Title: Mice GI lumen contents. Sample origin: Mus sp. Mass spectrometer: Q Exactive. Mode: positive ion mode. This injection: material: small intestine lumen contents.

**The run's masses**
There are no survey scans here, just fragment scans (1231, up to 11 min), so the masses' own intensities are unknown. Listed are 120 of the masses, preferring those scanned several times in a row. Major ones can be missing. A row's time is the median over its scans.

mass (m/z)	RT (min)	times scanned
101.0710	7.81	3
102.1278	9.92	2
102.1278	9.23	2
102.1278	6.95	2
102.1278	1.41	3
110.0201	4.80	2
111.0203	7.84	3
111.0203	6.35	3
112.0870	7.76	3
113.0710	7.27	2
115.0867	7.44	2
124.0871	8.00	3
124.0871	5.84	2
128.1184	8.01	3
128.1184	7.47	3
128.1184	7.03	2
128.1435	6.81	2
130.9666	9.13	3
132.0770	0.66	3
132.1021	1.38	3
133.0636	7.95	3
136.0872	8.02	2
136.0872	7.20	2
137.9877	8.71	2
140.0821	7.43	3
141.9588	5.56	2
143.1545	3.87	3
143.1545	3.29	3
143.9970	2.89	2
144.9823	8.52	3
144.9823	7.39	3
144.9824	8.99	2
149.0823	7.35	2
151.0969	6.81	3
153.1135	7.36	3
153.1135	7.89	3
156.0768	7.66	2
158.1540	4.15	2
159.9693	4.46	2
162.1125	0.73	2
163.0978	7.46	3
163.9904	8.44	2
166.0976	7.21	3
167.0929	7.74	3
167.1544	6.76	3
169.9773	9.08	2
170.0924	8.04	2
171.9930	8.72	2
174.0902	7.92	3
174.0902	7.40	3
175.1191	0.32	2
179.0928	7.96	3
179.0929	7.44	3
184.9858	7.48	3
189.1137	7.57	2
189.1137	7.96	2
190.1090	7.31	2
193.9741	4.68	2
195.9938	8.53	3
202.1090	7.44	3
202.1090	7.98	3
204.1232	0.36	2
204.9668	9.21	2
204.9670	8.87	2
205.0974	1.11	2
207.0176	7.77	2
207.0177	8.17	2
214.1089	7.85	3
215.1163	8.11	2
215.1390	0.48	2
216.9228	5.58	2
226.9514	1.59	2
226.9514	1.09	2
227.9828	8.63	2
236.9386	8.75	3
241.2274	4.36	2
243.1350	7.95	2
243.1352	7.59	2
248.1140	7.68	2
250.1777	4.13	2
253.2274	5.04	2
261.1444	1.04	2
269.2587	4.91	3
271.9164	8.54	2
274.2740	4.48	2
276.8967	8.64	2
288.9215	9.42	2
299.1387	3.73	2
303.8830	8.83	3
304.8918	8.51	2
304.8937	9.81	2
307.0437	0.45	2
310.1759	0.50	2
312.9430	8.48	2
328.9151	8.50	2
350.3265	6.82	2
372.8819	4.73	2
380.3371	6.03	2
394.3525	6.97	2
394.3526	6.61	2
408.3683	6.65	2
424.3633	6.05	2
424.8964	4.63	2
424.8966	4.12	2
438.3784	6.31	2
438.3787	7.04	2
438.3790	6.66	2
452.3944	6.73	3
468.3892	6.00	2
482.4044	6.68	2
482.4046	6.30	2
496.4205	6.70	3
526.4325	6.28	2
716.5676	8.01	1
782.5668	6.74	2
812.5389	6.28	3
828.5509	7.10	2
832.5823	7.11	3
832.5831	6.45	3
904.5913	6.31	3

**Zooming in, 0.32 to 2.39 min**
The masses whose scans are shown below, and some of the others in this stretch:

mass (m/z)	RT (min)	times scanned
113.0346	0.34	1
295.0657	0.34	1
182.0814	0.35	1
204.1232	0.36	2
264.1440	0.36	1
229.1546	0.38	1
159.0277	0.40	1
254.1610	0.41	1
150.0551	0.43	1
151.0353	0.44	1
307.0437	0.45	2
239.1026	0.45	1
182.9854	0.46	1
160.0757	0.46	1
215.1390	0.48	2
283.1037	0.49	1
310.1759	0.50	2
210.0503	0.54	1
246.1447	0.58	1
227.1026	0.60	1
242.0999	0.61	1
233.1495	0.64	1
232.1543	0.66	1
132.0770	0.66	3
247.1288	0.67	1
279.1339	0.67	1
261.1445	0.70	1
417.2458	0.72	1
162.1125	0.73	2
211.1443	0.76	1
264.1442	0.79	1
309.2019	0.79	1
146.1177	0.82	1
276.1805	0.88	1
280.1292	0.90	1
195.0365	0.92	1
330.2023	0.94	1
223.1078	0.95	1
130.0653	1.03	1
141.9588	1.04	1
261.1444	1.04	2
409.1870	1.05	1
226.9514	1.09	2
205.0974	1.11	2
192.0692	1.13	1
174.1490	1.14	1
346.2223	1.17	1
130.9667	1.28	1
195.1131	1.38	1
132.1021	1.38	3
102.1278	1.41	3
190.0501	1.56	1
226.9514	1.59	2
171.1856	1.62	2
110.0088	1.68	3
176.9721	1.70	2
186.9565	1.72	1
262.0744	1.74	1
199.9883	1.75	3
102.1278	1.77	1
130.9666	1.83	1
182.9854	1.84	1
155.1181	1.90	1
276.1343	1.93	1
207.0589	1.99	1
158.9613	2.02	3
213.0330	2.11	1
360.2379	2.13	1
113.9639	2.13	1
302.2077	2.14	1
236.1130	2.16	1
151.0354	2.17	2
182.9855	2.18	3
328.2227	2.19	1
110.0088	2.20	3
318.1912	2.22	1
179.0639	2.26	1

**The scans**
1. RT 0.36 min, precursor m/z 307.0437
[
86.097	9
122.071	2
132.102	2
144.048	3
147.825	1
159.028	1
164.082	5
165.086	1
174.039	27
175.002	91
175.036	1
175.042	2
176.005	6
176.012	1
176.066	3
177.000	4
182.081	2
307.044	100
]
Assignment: Tentatively Inosine, O=c1nc[nH]c2c1ncn2C1OC(CO)C(O)C1O (C10H12N4O5, [M+K]+). This ion alone may not settle the call.
Fragment ions:
307.044: C10H12KN4O5+ (precursor)
175.002: C5H4KN4O+
174.039: C4H6N4O4+•
164.082: C8H10N3O+

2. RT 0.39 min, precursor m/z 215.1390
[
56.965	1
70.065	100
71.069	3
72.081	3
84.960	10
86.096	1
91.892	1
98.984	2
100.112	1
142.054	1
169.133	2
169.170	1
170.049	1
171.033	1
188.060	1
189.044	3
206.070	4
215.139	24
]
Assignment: Likely formula C10H18N2O3 ([M+H]+, ion C10H19N2O3+). A better scan would help confirm this.
Fragment ions:
215.139: C10H19N2O3+ (precursor)
70.065: C4H8N+

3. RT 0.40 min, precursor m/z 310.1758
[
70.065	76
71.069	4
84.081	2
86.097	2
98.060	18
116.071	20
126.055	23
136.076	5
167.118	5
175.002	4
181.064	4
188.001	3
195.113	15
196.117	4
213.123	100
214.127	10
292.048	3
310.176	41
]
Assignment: Likely Pro-Pro-Pro, O=C(O)C1CCCN1C(=O)C1CCCN1C(=O)C1CCCN1 or a close isomer (C15H23N3O4, [M+H]+).
Fragment ions:
310.176: C15H24N3O4+ (precursor)
213.123: C10H17N2O3+ loss of C5H7NO
195.113: C10H15N2O2+
181.064: C13H9O+
167.118: C9H15N2O+
136.076: C8H10NO+
126.055: C6H8NO2+
116.071: C5H10NO2+
98.060: C5H8NO+
70.065: C4H8N+

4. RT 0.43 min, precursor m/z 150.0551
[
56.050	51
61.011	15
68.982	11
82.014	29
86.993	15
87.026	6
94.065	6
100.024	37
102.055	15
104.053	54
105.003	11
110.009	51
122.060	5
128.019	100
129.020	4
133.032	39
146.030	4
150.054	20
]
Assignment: Ion formula probably C8H8NO2+. This spectrum alone may not be enough to confirm it. Some main peaks are unassigned, so the spectrum may be mixed.

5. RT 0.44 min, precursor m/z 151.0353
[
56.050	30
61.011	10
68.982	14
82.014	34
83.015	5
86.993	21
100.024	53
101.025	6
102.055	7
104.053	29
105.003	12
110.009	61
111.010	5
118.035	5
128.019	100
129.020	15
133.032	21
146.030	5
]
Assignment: Probably not a sample metabolite as such: magnesium adduct ion, MgC5H7N2O2+. A better scan would help confirm this.

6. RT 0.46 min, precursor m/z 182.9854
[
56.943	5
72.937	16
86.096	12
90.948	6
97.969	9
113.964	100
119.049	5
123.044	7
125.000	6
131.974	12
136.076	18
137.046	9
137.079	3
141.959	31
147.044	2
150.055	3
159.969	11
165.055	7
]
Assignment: Reads as inorganic or metal-containing ion.

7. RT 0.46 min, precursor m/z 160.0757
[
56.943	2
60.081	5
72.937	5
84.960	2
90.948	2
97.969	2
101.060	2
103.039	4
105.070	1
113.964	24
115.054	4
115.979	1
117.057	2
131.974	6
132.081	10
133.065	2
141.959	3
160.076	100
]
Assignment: The ion is C10H10NO+.

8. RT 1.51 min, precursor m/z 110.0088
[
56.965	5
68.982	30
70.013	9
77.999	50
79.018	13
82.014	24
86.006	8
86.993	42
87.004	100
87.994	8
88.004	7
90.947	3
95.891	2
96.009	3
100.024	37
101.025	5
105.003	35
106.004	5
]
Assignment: Probably not a sample metabolite as such: magnesium adduct ion, MgC3H4NO2+.

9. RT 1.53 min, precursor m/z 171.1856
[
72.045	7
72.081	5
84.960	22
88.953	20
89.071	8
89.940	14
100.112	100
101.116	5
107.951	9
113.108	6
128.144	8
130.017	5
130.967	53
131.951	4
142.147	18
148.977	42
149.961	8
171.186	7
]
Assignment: Likely formula C10H22N2 ([M+H]+, ion C10H23N2+). Some main peaks are unassigned, so the spectrum may be mixed.

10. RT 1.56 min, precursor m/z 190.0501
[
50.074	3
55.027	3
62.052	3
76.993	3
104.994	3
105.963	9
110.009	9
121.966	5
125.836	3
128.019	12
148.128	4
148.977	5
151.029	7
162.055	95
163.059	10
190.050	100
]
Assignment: Likely formula C10H7NO3 ([M+H]+, ion C10H8NO3+). A better scan would help confirm this.
Ranked candidates for C10H7NO3 [M+H]+:
Kynurenic acid, O=C(O)c1cc(=O)c2ccccc2[nH]1, p=27%
(8-hydroxyquinolin-2-yl) formate, O=COc1ccc2cccc(O)c2n1, p=7%
4-acetyl-1,3-benzoxazole-2-carbaldehyde, CC(=O)c1cccc2oc(C=O)nc12, p=4%
other, p=62%
Fragment ions:
190.050: C10H8NO3+ (precursor)
162.055: C9H8NO2+ loss of CO

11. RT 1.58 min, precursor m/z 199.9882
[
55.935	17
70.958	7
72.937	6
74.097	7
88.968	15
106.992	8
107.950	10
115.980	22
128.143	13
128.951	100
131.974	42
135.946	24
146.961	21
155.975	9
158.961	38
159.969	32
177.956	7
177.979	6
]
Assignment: Reads as inorganic or metal-containing ion.

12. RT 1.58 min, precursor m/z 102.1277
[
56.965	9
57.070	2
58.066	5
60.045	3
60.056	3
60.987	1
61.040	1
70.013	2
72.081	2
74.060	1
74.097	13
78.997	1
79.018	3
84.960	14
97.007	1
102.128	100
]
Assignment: Likely formula C6H15N ([M+H]+, ion C6H16N+).

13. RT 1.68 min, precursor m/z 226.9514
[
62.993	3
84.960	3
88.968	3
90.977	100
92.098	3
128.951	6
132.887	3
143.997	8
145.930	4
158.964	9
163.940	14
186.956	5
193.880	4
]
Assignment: Reads as salt cluster ion.

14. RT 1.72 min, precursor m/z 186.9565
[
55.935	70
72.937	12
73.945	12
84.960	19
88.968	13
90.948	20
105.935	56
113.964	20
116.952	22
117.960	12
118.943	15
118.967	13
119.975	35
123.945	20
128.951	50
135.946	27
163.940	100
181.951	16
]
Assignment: Reads as inorganic or metal-containing ion.

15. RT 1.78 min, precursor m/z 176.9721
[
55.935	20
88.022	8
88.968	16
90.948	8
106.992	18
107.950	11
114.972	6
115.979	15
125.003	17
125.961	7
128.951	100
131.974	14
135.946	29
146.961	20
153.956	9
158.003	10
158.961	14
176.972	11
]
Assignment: Reads as inorganic or metal-containing ion.

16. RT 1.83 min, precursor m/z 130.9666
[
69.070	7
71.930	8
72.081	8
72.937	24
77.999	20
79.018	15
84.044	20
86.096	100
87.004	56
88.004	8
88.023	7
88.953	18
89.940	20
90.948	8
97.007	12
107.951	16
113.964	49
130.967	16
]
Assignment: Probably not a sample metabolite as such: iron adduct ion, FeC2H5NO2+. A better scan would help confirm this.

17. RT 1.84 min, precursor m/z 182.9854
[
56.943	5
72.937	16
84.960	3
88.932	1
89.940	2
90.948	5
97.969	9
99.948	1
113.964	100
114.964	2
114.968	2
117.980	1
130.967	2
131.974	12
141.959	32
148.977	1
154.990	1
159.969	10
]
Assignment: Reads as inorganic or metal-containing ion.

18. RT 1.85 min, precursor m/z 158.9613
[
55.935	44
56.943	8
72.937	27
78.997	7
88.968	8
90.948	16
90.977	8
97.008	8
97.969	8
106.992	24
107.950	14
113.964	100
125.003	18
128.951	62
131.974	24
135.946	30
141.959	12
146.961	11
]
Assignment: Reads as inorganic or metal-containing ion.

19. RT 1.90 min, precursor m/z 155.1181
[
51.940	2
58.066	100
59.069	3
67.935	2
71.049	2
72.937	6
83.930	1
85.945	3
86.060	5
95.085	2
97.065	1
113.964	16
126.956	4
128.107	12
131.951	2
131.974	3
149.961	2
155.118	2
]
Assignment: Likely formula C8H14N2O ([M+H]+, ion C8H15N2O+).
Ranked candidates for C8H14N2O [M+H]+:
N-(2-cyanopropan-2-yl)-2-methylpropanamide, CC(C)C(=O)NC(C)(C)C#N, p=9%
N-(1-cyanopropyl)butanamide, CCCC(=O)NC(C#N)CC, p=7%
N-(1-cyanopropyl)-2-methylpropanamide, CCC(C#N)NC(=O)C(C)C, p=6%
other, p=78%
Fragment ions:
155.118: C8H15N2O+ (precursor)
128.107: C7H14NO+ loss of HCN
86.060: C4H8NO+ loss of C4H7N
58.066: C3H8N+ loss of C5H7NO

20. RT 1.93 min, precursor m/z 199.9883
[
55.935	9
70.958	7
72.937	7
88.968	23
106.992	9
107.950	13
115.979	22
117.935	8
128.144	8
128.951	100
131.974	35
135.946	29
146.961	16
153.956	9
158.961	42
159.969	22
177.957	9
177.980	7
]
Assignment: Reads as inorganic or metal-containing ion.

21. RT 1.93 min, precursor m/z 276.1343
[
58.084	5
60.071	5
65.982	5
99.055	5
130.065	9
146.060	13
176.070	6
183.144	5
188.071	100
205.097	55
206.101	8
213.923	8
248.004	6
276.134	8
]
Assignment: Likely Alanyl-tryptophan, CC(N)C(=O)NC(Cc1c[nH]c2ccccc12)C(=O)O or a close isomer (C14H17N3O3, [M+H]+).
Fragment ions:
276.134: C14H18N3O3+ (precursor)
205.097: C11H13N2O2+ loss of C3H5NO
188.071: C11H10NO2+ loss of C3H8N2O
176.070: C10H10NO2+
146.060: C9H8NO+
130.065: C9H8N+
99.055: C4H7N2O+

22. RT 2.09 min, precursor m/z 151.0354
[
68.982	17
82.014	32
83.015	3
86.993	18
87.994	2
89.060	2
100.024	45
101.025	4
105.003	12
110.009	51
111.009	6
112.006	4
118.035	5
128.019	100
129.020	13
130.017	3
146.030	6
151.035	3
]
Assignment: Probably not a sample metabolite as such: magnesium adduct ion, MgC5H7N2O2+.

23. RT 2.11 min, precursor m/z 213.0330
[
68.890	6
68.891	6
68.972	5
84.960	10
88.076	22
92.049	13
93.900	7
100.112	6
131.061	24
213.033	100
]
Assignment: The ion is C8H9N2O3S+. A better scan would help confirm this.

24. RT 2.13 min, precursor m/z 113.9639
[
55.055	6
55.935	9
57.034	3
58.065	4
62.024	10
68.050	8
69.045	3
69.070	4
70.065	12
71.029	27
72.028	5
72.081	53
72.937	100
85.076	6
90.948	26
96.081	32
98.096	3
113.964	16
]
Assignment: Probably not a sample metabolite as such: iron adduct ion, FeC2H4NO+.

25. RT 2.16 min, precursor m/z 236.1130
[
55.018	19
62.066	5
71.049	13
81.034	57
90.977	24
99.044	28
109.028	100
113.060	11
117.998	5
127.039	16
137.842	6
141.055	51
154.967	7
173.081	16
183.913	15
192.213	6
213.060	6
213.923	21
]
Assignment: Likely formula C9H14O6 ([M+NH4]+, ion C9H18NO6+).
Fragment ions:
173.081: C8H13O4+ loss of CH5NO2
141.055: C7H9O3+
127.039: C6H7O3+
113.060: C6H9O2+
109.028: C6H5O2+
99.044: C5H7O2+
81.034: C5H5O+
71.049: C4H7O+
55.018: C3H3O+

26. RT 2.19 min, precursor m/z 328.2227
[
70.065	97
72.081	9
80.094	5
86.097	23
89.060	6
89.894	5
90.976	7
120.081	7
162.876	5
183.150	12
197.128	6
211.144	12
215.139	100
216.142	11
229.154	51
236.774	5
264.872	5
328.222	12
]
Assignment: Likely formula C16H29N3O4 ([M+H]+, ion C16H30N3O4+).
Ranked candidates for C16H29N3O4 [M+H]+:
Ile-Pro-Val, CCC(C)C(N)C(=O)N1CCCC1C(=O)NC(C(=O)O)C(C)C, p=28%
Leu-Pro-Val, CC(C)CC(N)C(=O)N1CCCC1C(=O)NC(C(=O)O)C(C)C, p=10%
CCC(C)C(NC(=O)C1CCCN1C(=O)C(N)C(C)C)C(=O)O, p=3%
other, p=59%
Fragment ions:
328.222: C16H30N3O4+ (precursor)
229.154: C11H21N2O3+ loss of C5H9NO
215.139: C10H19N2O3+
211.144: C11H19N2O2+
197.128: C10H17N2O2+
183.150: C10H19N2O+
120.081: C8H10N+
86.097: C5H12N+
72.081: C4H10N+
70.065: C4H8N+

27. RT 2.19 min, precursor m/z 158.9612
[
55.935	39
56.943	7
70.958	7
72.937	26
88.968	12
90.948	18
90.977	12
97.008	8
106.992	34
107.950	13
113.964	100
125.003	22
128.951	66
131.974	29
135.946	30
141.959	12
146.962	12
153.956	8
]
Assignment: Reads as inorganic or metal-containing ion.

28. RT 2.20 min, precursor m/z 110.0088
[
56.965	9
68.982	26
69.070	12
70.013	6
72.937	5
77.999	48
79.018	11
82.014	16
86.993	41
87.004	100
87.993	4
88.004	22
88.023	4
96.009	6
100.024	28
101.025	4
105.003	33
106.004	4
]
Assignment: Probably not a sample metabolite as such: magnesium adduct ion, MgC3H4NO2+.

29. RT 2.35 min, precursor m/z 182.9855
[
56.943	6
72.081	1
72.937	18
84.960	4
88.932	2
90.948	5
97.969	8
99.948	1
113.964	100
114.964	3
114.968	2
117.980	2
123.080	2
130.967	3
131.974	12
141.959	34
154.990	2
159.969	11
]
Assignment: Reads as inorganic or metal-containing ion.

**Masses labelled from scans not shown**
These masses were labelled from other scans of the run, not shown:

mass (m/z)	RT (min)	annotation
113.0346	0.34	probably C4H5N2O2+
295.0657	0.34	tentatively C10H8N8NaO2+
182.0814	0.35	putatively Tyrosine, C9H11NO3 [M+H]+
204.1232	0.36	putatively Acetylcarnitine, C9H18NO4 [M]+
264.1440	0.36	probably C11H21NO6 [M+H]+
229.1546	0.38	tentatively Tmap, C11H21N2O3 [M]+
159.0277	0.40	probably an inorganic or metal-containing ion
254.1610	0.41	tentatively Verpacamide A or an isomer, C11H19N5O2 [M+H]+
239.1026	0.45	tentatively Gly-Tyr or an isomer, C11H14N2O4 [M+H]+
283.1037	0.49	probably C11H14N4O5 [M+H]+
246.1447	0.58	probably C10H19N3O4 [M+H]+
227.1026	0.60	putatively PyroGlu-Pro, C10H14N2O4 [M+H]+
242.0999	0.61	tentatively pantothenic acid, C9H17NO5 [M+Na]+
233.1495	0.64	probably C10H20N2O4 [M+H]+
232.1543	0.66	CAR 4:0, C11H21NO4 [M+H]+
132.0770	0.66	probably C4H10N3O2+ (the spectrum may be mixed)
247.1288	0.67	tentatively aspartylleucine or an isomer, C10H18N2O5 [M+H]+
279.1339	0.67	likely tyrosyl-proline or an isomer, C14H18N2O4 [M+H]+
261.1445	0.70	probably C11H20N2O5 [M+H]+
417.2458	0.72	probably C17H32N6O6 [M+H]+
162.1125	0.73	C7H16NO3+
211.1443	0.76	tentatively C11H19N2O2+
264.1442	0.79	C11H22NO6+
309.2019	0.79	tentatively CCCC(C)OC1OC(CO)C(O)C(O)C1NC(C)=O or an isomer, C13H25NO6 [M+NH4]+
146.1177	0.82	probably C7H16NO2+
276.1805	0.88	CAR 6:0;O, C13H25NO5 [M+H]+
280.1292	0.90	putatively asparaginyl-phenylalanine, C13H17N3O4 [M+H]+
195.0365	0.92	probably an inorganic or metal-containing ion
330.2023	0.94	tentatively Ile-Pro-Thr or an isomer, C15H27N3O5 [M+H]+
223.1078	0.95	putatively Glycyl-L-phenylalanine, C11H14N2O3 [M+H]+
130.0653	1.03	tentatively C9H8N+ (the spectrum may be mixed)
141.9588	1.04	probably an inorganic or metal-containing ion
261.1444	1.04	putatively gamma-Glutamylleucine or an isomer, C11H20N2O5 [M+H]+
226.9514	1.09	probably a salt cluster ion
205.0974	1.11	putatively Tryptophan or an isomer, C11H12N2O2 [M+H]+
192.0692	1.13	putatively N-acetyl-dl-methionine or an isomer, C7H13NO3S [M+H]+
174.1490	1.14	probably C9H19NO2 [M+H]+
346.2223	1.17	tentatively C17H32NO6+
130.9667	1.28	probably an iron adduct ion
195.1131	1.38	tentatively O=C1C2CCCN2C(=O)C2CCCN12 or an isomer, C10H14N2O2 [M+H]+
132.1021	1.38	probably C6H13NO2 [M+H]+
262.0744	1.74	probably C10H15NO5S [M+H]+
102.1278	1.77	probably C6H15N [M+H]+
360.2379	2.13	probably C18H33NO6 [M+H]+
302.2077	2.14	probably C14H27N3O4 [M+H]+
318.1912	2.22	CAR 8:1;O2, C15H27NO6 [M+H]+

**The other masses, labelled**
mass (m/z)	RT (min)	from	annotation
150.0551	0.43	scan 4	tentatively C8H8NO2+ (the spectrum may be mixed)
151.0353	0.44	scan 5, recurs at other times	probably a magnesium adduct ion (perhaps background, or a peak's tail)
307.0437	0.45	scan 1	tentatively Inosine, C10H12N4O5 [M+K]+
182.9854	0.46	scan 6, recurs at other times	probably an inorganic or metal-containing ion (perhaps background, or a peak's tail)
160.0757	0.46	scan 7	probably C10H10NO+
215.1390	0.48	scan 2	probably C10H18N2O3 [M+H]+
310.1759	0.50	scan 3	likely Pro-Pro-Pro or an isomer, C15H23N3O4 [M+H]+
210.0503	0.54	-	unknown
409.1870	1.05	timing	probably [2M+H]+ of the molecule that gives 205.0974 (putatively Tryptophan or an isomer)
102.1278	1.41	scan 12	probably C6H15N [M+H]+
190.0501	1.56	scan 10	probably C10H7NO3 [M+H]+
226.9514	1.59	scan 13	probably a salt cluster ion
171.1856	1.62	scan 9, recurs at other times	probably C10H22N2 [M+H]+ (the spectrum may be mixed) (perhaps background, or a peak's tail)
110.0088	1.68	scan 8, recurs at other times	probably a magnesium adduct ion (perhaps background, or a peak's tail)
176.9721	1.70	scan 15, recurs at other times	probably an inorganic or metal-containing ion (perhaps background, or a peak's tail)
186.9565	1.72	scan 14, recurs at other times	probably an inorganic or metal-containing ion (perhaps background, or a peak's tail)
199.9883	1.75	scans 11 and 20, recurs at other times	probably an inorganic or metal-containing ion (perhaps background, or a peak's tail)
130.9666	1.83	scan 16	probably an iron adduct ion
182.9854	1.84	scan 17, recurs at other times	probably an inorganic or metal-containing ion (perhaps background, or a peak's tail)
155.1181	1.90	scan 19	probably C8H14N2O [M+H]+
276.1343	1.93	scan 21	likely Alanyl-tryptophan or an isomer, C14H17N3O3 [M+H]+
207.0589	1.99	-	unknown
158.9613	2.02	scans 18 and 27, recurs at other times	probably an inorganic or metal-containing ion (perhaps background, or a peak's tail)
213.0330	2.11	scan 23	probably C8H9N2O3S+
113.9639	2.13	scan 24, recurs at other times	probably an iron adduct ion (perhaps background, or a peak's tail)
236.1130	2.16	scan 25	probably C9H14O6 [M+NH4]+
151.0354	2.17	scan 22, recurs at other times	probably a magnesium adduct ion (perhaps background, or a peak's tail)
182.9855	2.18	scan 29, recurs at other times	probably an inorganic or metal-containing ion (perhaps background, or a peak's tail)
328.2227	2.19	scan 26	probably C16H29N3O4 [M+H]+
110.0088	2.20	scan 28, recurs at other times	probably a magnesium adduct ion (perhaps background, or a peak's tail)
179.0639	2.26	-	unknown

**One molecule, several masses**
- At 1.11 min, 2 masses probably come from one molecule, putatively Tryptophan or an isomer (C11H12N2O2): 205.0974 [M+H]+ and 409.1870 [2M+H]+.